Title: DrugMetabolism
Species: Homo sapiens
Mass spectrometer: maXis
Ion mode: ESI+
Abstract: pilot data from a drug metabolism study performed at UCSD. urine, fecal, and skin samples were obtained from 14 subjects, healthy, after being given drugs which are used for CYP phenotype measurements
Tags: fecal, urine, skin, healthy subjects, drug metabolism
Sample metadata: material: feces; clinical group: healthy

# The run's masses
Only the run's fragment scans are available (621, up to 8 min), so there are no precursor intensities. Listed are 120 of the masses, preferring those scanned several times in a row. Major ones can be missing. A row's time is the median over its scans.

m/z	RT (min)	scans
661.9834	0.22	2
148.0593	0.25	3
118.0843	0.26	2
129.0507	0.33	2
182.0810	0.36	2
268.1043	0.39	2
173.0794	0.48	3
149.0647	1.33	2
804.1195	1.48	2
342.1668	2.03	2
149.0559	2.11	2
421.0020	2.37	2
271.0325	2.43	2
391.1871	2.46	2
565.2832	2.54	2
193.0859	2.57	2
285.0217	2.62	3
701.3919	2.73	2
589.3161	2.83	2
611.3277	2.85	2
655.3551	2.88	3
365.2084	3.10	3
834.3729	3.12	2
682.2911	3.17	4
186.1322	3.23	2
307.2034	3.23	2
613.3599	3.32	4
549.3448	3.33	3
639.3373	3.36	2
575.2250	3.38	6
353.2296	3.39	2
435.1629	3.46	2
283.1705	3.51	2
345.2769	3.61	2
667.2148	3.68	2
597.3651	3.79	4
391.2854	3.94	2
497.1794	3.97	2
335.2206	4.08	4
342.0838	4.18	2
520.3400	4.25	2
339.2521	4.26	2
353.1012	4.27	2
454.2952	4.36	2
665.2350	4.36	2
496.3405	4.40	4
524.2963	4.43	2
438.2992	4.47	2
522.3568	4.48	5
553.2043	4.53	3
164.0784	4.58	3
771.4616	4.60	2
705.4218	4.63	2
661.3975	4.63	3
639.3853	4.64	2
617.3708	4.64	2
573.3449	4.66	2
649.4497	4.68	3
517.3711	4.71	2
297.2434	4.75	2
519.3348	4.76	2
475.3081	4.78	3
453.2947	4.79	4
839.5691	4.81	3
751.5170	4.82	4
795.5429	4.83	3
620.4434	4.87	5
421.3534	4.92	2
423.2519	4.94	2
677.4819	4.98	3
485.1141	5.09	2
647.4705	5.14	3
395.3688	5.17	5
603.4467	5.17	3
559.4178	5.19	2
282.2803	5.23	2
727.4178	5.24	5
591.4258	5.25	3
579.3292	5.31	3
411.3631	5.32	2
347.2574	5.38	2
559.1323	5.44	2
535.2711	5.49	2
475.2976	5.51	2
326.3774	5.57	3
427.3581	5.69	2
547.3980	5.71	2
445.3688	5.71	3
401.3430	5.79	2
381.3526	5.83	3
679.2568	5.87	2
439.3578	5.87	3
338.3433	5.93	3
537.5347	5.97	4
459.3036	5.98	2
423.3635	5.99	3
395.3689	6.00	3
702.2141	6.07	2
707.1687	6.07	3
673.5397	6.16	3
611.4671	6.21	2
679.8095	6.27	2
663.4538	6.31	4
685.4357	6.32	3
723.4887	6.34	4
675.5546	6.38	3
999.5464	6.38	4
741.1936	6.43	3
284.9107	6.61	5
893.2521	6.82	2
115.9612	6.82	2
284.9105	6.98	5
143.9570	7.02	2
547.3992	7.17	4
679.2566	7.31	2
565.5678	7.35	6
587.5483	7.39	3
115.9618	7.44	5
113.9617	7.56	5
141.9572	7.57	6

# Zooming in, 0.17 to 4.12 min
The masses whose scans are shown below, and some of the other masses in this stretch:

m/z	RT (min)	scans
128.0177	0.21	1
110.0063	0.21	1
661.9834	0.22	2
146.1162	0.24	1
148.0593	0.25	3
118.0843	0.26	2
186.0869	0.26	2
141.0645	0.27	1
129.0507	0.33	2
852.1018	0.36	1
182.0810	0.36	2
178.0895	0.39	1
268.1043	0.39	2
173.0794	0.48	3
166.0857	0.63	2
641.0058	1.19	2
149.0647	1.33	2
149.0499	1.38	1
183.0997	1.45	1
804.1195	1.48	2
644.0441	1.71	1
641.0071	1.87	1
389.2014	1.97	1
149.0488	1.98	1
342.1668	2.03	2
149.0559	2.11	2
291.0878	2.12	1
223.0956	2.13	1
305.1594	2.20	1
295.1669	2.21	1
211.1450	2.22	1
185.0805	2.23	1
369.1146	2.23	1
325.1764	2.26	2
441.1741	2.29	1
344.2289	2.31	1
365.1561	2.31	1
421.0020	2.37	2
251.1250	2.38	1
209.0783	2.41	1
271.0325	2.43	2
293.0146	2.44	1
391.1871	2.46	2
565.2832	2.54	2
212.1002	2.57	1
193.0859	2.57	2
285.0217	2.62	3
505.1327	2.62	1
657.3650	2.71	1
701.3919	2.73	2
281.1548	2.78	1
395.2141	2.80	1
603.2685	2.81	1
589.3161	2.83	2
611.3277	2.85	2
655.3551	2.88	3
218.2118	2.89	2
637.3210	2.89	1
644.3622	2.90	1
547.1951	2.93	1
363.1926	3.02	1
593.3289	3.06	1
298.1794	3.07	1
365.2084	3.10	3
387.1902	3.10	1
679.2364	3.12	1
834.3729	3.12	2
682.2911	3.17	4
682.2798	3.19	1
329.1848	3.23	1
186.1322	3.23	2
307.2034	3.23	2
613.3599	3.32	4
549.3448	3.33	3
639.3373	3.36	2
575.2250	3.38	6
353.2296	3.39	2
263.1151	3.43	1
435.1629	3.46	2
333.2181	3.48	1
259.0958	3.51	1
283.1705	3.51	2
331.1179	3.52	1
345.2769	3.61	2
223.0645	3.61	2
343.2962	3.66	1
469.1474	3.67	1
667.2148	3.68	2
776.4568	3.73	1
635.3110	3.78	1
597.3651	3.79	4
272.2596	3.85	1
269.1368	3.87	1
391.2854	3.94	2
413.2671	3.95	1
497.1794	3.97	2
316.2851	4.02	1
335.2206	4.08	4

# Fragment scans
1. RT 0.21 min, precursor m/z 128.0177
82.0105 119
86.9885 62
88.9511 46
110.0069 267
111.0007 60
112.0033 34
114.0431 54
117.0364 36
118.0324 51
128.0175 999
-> Neutral losses: H2O to 110.0069.

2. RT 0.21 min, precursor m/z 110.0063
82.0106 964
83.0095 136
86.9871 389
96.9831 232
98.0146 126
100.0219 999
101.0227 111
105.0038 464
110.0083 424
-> Tentative composition C5H4NS+. Another ion of the same compound would help confirm this. Much of the strong signal is not assigned to this ion.

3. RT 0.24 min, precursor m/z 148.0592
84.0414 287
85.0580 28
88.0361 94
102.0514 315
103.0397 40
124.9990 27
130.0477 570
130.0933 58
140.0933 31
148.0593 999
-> The ion is C5H10NO4+. A better scan would help confirm this.

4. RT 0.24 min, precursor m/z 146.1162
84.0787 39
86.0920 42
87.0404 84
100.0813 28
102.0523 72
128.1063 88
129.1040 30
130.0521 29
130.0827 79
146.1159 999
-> The ion is C7H16NO2+. A better scan would help confirm this.

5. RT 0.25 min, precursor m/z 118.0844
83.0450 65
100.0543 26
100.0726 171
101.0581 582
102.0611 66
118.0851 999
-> Neutral losses: NH3 to 101.0581, H2O to 100.0726.

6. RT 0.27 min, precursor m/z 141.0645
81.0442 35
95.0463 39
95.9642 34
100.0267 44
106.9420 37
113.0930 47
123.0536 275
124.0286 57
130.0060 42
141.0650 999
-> Neutral losses: H2O to 123.0536, C2H4O2 to 81.0442. Formula candidates: C6H9N2O2+, score 0.75. The first would be C6H8N2O2 as [M+H]+. If C6H9N2O2+: fragment formulas: 123.0536 C6H7N2O+, 81.0442 C4H5N2+.

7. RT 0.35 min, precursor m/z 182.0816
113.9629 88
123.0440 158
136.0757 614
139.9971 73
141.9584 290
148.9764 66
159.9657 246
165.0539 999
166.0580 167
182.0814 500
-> [M+H]+ of C9H11NO3, probably Tyrosine, NC(Cc1ccc(O)cc1)C(=O)O. Estimated probability 0.77. Class: Carboxylic acids and derivatives. A better scan would help confirm this.
Fragment ions:
  123.0440 = C7H7O2+
  136.0757 = C8H10NO+ tyrosine immonium
  165.0539 = C9H9O3+
  182.0814 = precursor
Ranked candidates for C9H11NO3 [M+H]+:
  Tyrosine, NC(Cc1ccc(O)cc1)C(=O)O: 77%
  none of these: 23%

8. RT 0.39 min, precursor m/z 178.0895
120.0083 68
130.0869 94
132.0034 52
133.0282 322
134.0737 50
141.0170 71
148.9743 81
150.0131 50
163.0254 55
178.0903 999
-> Neutral losses: CH4S to 130.0869. Fragments with one fitting formula: 130.0869 C6H12NO2+.

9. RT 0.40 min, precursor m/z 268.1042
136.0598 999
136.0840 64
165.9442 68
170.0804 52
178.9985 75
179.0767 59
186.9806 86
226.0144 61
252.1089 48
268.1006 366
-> Likely Adenosine, Nc1ncnc2c1ncn2C1OC(CO)C(O)C1O or a close isomer (C10H13N5O4, [M+H]+). A better scan would help confirm this. Estimated probability 0.71.
Fragment ions:
  170.0804 = C8H12NO3+
  179.0767 = C4H11N4O4+
  268.1006 = precursor
Ranked candidates for C10H13N5O4 [M+H]+:
  Adenosine, Nc1ncnc2c1ncn2C1OC(CO)C(O)C1O: 44%
  none of these: 56%

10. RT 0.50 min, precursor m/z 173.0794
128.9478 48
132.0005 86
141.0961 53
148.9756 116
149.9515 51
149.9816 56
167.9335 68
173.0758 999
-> Tentative composition C6H14NaO4+. Another ion of the same compound would help confirm this.

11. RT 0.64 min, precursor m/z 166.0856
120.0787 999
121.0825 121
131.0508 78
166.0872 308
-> [M+H]+ of C9H11NO2, probably Phenylalanine, NC(Cc1ccccc1)C(=O)O. A better scan would help confirm this. Estimated probability 0.75.
Fragment ions:
  120.0787 = C8H10N+ phenylalanine immonium
  166.0872 = precursor
Ranked candidates for C9H11NO2 [M+H]+:
  Phenylalanine, NC(Cc1ccccc1)C(=O)O: 75%
  none of these: 25%

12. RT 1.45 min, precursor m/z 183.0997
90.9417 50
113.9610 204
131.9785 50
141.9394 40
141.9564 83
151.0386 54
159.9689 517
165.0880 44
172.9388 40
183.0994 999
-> Likely inorganic or metal-containing ion. Estimated probability 0.80.

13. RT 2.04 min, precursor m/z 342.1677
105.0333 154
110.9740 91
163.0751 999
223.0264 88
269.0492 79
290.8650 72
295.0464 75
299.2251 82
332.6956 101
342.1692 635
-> Tentative composition C20H24NO4+. A better scan would help confirm this. Estimated probability 0.79.
Fragment ions:
  105.0333 = C7H5O+
  163.0751 = C10H11O2+
  342.1692 = precursor

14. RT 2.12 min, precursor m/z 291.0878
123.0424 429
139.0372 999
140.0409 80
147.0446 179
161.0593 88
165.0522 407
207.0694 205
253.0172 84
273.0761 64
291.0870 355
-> Ion C15H15O6+, likely [M+H]+ of C15H14O6; structure open. A better scan would help confirm this. Estimated probability 0.79.
Fragment ions:
  123.0424 = C7H7O2+
  139.0372 = C7H7O3+
  147.0446 = C9H7O2+
  161.0593 = C10H9O2+
  165.0522 = C9H9O3+
  273.0761 = C15H13O5+
  291.0870 = precursor
Ranked candidates for C15H14O6 [M+H]+:
  epicatechin, Oc1cc(O)c2c(c1)OC(c1ccc(O)c(O)c1)C(O)C2: 24%
  none of these: 76%

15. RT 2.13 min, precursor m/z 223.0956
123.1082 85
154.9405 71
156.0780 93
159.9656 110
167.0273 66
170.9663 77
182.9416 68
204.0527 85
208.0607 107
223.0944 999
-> Tentative composition C10H16NaO4+. A better scan would help confirm this.

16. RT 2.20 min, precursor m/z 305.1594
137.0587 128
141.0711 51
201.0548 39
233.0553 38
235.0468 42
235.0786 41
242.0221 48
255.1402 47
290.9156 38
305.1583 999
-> Tentative composition C12H26NaO7+. Another ion of the same compound would help confirm this.

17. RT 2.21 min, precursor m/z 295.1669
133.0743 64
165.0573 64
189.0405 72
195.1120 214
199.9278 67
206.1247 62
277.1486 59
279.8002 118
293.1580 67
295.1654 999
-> The ion is C15H23N2O4+. A better scan would help confirm this.

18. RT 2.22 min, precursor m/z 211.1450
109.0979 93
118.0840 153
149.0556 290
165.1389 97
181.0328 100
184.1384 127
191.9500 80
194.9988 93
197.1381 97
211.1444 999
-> The ion is C11H19N2O2+. A better scan would help confirm this.

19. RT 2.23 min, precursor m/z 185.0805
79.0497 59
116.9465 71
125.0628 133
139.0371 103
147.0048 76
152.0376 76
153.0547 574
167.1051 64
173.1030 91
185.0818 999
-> Ion C9H13O4+, likely [M+H]+ of C9H12O4; structure open.

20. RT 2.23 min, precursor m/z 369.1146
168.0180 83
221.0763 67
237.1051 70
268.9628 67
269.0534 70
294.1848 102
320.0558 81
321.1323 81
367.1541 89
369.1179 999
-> The ion is C15H22NaO9+. Another ion of the same compound would help confirm this.

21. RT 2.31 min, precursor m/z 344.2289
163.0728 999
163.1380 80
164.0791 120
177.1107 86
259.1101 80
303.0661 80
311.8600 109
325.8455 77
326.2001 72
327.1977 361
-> The ion is C14H34NO8+. A better scan would help confirm this. Much of the strong signal is not assigned to this ion.

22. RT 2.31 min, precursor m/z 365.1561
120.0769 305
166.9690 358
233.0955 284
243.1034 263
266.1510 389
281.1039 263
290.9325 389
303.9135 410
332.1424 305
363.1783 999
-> Tentative composition C14H30KO8+. Another ion of the same compound would help confirm this.

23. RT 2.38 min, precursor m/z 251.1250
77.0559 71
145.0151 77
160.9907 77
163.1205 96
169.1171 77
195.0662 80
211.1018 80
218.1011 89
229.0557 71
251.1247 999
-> Tentative composition C12H20NaO4+. Another ion of the same compound would help confirm this.

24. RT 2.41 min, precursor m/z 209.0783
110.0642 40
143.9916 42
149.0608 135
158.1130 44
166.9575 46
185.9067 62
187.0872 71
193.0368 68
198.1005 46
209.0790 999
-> Tentative composition C11H13O4+. A better scan would help confirm this.

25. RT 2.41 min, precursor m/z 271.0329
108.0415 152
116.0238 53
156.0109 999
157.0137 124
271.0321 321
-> C9H10N4O2S2, seen as [M+H]+. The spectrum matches sulfamethizole, Cc1nnc(NS(=O)(=O)c2ccc(N)cc2)s1 (MSI level 2). (Benzenoids / Benzene and substituted derivatives).
Fragment ions:
  156.0109 = C6H6NO2S+ from *S(=O)(=O)c1ccc(N)cc1
  271.0321 = precursor

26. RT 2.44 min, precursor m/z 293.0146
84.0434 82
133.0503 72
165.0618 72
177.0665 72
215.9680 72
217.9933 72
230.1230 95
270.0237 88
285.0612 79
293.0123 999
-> Appears at about the same time as scan 25, and the two masses fit one molecule, C9H10N4O2S2, as [M+H]+ there and [M+Na]+ here. That would make the ion C9H10N4NaO2S2+.
Fragment ions:
  84.0434 = C4H6NO+
  133.0503 = C6H5N4+
  177.0665 = C9H9N2O2+
  293.0123 = precursor

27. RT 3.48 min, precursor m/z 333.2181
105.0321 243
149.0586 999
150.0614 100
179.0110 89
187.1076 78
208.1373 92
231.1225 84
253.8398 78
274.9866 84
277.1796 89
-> Formula candidates: C19H29N2O3+, score 0.20.

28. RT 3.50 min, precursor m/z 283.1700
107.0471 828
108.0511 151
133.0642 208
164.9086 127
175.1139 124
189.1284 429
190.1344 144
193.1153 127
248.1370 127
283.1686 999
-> Ion C19H23O2+, likely [M+H]+ of C19H22O2; structure open. A better scan would help confirm this. Estimated probability 0.70.
Fragment ions:
  107.0471 = C7H7O+
  133.0642 = C9H9O+
  189.1284 = C13H17O+
  283.1686 = precursor

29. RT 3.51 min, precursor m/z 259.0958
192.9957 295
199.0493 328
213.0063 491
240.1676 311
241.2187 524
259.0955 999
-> Tentative composition C13H16NaO4+. A better scan would help confirm this.

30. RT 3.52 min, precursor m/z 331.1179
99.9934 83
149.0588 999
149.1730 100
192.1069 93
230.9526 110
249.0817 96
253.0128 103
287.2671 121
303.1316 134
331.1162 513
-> Ion C18H19O6+, likely [M+H]+ of C18H18O6; structure open. Estimated probability 0.93. Class: Benzene and substituted derivatives. A better scan would help confirm this.
Fragment ions:
  149.0588 = C9H9O2+
  331.1162 = precursor
Ranked candidates for C18H18O6 [M+H]+:
  O=C(OCCOCCOC(=O)c1ccc(O)cc1)c1ccccc1 (in silico): 15%
  O=C(OCCOCCOC(=O)c1ccccc1O)c1ccccc1 (in silico): 6%
  none of these: 79%

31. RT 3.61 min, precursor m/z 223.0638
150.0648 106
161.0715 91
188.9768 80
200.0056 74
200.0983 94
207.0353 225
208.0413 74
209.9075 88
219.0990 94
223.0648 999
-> Likely siloxane background ion. A better scan would help confirm this. Estimated probability 0.93.

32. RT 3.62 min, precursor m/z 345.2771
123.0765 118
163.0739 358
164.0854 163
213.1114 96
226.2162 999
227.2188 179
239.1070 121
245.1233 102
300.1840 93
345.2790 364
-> Tentative composition C18H37N2O4+. A better scan would help confirm this. Estimated probability 0.73.
Fragment ions:
  123.0765 = C3H11N2O3+
  163.0739 = C10H11O2+
  226.2162 = C14H28NO+
Ranked candidates for C18H36N2O4 [M+H]+:
  CCCCCCCCCCCC(=O)NCCN(CCO)CC(=O)O: 30%
  none of these: 70%

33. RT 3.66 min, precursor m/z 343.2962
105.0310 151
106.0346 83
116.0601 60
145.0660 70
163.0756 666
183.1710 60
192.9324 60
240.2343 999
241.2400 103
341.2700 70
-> The ion is C19H39N2O3+. A better scan would help confirm this.

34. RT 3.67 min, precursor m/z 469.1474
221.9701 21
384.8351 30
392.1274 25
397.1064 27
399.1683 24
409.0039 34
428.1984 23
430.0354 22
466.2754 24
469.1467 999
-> The ion is C23H26NaO9+. Another ion of the same compound would help confirm this.

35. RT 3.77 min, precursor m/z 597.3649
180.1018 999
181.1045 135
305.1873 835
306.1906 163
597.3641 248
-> [M+H]+ of C33H48N4O6, probably Stercobilinogen, CCC1C(=O)NC(Cc2[nH]c(Cc3[nH]c(CC4NC(=O)C(C)C4CC)c(C)c3CCC(=O)O)c(CCC(=O)O)c2C)C1C. Estimated probability 0.72. Class: Tetrapyrroles and derivatives.
Fragment ions:
  180.1018 = C10H14NO2+
  597.3641 = precursor
Ranked candidates for C33H48N4O6 [M+H]+:
  Stercobilinogen, CCC1C(=O)NC(Cc2[nH]c(Cc3[nH]c(CC4NC(=O)C(C)C4CC)c(C)c3CCC(=O)O)c(CCC(=O)O)c2C)C1C: 72%
  none of these: 28%

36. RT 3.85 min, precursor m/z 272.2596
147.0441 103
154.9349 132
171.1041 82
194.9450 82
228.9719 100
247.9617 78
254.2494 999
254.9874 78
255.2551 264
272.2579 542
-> Tentative composition C16H34NO2+. Estimated probability 0.75.
Fragment ions:
  254.2494 = C16H32NO+
  272.2579 = precursor

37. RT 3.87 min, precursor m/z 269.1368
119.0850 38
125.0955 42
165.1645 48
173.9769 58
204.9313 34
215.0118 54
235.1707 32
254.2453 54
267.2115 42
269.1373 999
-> The ion is C14H21O5+. A better scan would help confirm this.

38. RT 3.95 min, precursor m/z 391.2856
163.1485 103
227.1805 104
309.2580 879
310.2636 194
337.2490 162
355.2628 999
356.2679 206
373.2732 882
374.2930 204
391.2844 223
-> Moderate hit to 12-Ketolithocholic acid, CC(CCC(=O)O)C1CCC2C3CCC4CC(O)CCC4(C)C3CC(=O)C12C; C24H38O4 as [M+H]+. The formula is firmer than the structure. Belongs to Lipids and lipid-like molecules > Steroids and steroid derivatives.
Fragment ions:
  163.1485 = C12H19+
  227.1805 = C17H23+
  309.2580 = C23H33+
  337.2490 = C24H33O+
  355.2628 = C24H35O2+
  373.2732 = C24H37O3+
  391.2844 = precursor

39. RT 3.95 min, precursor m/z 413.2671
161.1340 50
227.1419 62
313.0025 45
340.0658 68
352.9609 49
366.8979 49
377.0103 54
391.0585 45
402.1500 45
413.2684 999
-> Elutes with scan 38, and the two masses fit one molecule, C24H38O4, as [M+H]+ there and [M+Na]+ here. The ion is then C24H38NaO4+.

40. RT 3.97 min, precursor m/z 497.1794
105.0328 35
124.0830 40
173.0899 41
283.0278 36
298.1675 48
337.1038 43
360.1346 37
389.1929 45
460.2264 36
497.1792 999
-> The ion is C25H30NaO9+. A better scan would help confirm this.

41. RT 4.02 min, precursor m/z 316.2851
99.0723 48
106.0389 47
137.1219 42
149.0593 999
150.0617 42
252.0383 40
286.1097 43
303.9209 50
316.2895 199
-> Tentative composition C18H38NO3+. A better scan would help confirm this.

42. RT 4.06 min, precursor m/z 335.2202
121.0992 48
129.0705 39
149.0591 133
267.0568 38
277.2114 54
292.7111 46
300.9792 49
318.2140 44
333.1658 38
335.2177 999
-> Tentative composition C18H32NaO4+. A better scan would help confirm this.

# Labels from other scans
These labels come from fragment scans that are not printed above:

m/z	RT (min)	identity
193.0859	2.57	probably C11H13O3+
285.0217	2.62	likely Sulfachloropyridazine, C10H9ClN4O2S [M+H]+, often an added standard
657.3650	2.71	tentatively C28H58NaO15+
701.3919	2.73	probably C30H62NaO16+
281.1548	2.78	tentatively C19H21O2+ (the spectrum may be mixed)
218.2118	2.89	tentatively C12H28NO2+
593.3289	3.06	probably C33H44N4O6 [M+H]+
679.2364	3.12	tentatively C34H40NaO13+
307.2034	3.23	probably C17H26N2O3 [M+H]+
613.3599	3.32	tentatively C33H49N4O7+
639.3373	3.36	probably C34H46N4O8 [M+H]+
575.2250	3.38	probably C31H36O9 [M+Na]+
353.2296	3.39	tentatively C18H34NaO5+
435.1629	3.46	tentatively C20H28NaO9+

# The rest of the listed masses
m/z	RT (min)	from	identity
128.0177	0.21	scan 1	unassigned
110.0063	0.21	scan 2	tentatively C5H4NS+ (the spectrum may be mixed)
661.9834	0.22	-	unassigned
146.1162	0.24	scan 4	probably C7H16NO2+
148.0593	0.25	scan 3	probably C5H10NO4+
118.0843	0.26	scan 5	unassigned
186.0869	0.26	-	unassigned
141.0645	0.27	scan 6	unassigned
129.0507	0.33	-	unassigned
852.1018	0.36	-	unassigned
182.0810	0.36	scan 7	likely Tyrosine, C9H11NO3 [M+H]+
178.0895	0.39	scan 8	unassigned
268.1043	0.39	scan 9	likely Adenosine or an isomer, C10H13N5O4 [M+H]+
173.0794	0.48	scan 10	tentatively C6H14NaO4+
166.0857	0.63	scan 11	likely Phenylalanine, C9H11NO2 [M+H]+
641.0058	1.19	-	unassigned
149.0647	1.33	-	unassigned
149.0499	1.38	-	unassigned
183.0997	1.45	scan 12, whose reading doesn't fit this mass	unassigned
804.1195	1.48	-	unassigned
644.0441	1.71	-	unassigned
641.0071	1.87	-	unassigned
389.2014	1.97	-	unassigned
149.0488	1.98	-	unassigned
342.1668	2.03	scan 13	tentatively C20H24NO4+
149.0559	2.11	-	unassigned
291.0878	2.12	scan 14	probably C15H14O6 [M+H]+
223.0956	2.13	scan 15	tentatively C10H16NaO4+
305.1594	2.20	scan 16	tentatively C12H26NaO7+
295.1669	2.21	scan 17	probably C15H23N2O4+
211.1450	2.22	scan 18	probably C11H19N2O2+
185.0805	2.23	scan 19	probably C9H12O4 [M+H]+
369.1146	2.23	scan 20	probably C15H22NaO9+
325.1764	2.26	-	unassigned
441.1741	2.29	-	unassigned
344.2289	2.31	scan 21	probably C14H34NO8+ (the spectrum may be mixed)
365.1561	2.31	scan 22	tentatively C14H30KO8+
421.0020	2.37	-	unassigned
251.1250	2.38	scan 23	tentatively C12H20NaO4+
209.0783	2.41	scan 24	tentatively C11H13O4+
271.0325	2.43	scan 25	putatively sulfamethizole, C9H10N4O2S2 [M+H]+, often an added standard
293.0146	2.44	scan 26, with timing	probably [M+Na]+ of the molecule that gives 271.0325 (putatively sulfamethizole), often an added standard
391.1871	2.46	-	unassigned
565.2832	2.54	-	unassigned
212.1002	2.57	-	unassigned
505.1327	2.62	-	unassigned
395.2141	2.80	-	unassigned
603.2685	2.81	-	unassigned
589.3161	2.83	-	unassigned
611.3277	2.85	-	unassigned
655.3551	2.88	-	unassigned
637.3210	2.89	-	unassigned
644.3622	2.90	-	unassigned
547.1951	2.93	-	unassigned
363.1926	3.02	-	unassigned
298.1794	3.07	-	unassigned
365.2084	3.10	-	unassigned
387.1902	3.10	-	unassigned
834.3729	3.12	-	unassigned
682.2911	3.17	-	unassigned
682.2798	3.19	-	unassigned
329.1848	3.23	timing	probably [M+Na]+ of the molecule that gives 307.2034 (C17H26N2O3)
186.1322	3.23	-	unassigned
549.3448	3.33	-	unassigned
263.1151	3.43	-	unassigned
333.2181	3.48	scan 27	unassigned
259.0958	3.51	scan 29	tentatively C13H16NaO4+
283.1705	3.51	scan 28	probably C19H22O2 [M+H]+
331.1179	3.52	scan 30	probably C18H18O6 [M+H]+
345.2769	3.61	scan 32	tentatively C18H37N2O4+
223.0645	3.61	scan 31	probably a siloxane background ion
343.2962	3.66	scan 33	probably C19H39N2O3+
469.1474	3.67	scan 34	probably C23H26NaO9+
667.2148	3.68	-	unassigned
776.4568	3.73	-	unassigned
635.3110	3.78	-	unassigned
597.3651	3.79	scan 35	likely Stercobilinogen, C33H48N4O6 [M+H]+
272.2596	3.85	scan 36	tentatively C16H34NO2+
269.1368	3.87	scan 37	probably C14H21O5+
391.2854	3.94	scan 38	tentatively 12-Ketolithocholic acid or an isomer, C24H38O4 [M+H]+
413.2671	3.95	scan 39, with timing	probably [M+Na]+ of the molecule that gives 391.2854 (tentatively 12-Ketolithocholic acid or an isomer)
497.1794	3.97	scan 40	probably C25H30NaO9+
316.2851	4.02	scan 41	tentatively C18H38NO3+
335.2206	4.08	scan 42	tentatively C18H32NaO4+

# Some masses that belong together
- At 2.43 min, 2 masses probably come from one molecule, putatively sulfamethizole (C9H10N4O2S2), often an added standard: 271.0325 [M+H]+ and 293.0146 [M+Na]+.
- At 3.23 min, 2 masses probably come from one molecule, C17H26N2O3: 307.2034 [M+H]+ and 329.1848 [M+Na]+.
- At 3.94 min, 2 masses probably come from one molecule, tentatively 12-Ketolithocholic acid or an isomer (C24H38O4): 391.2854 [M+H]+ and 413.2671 [M+Na]+.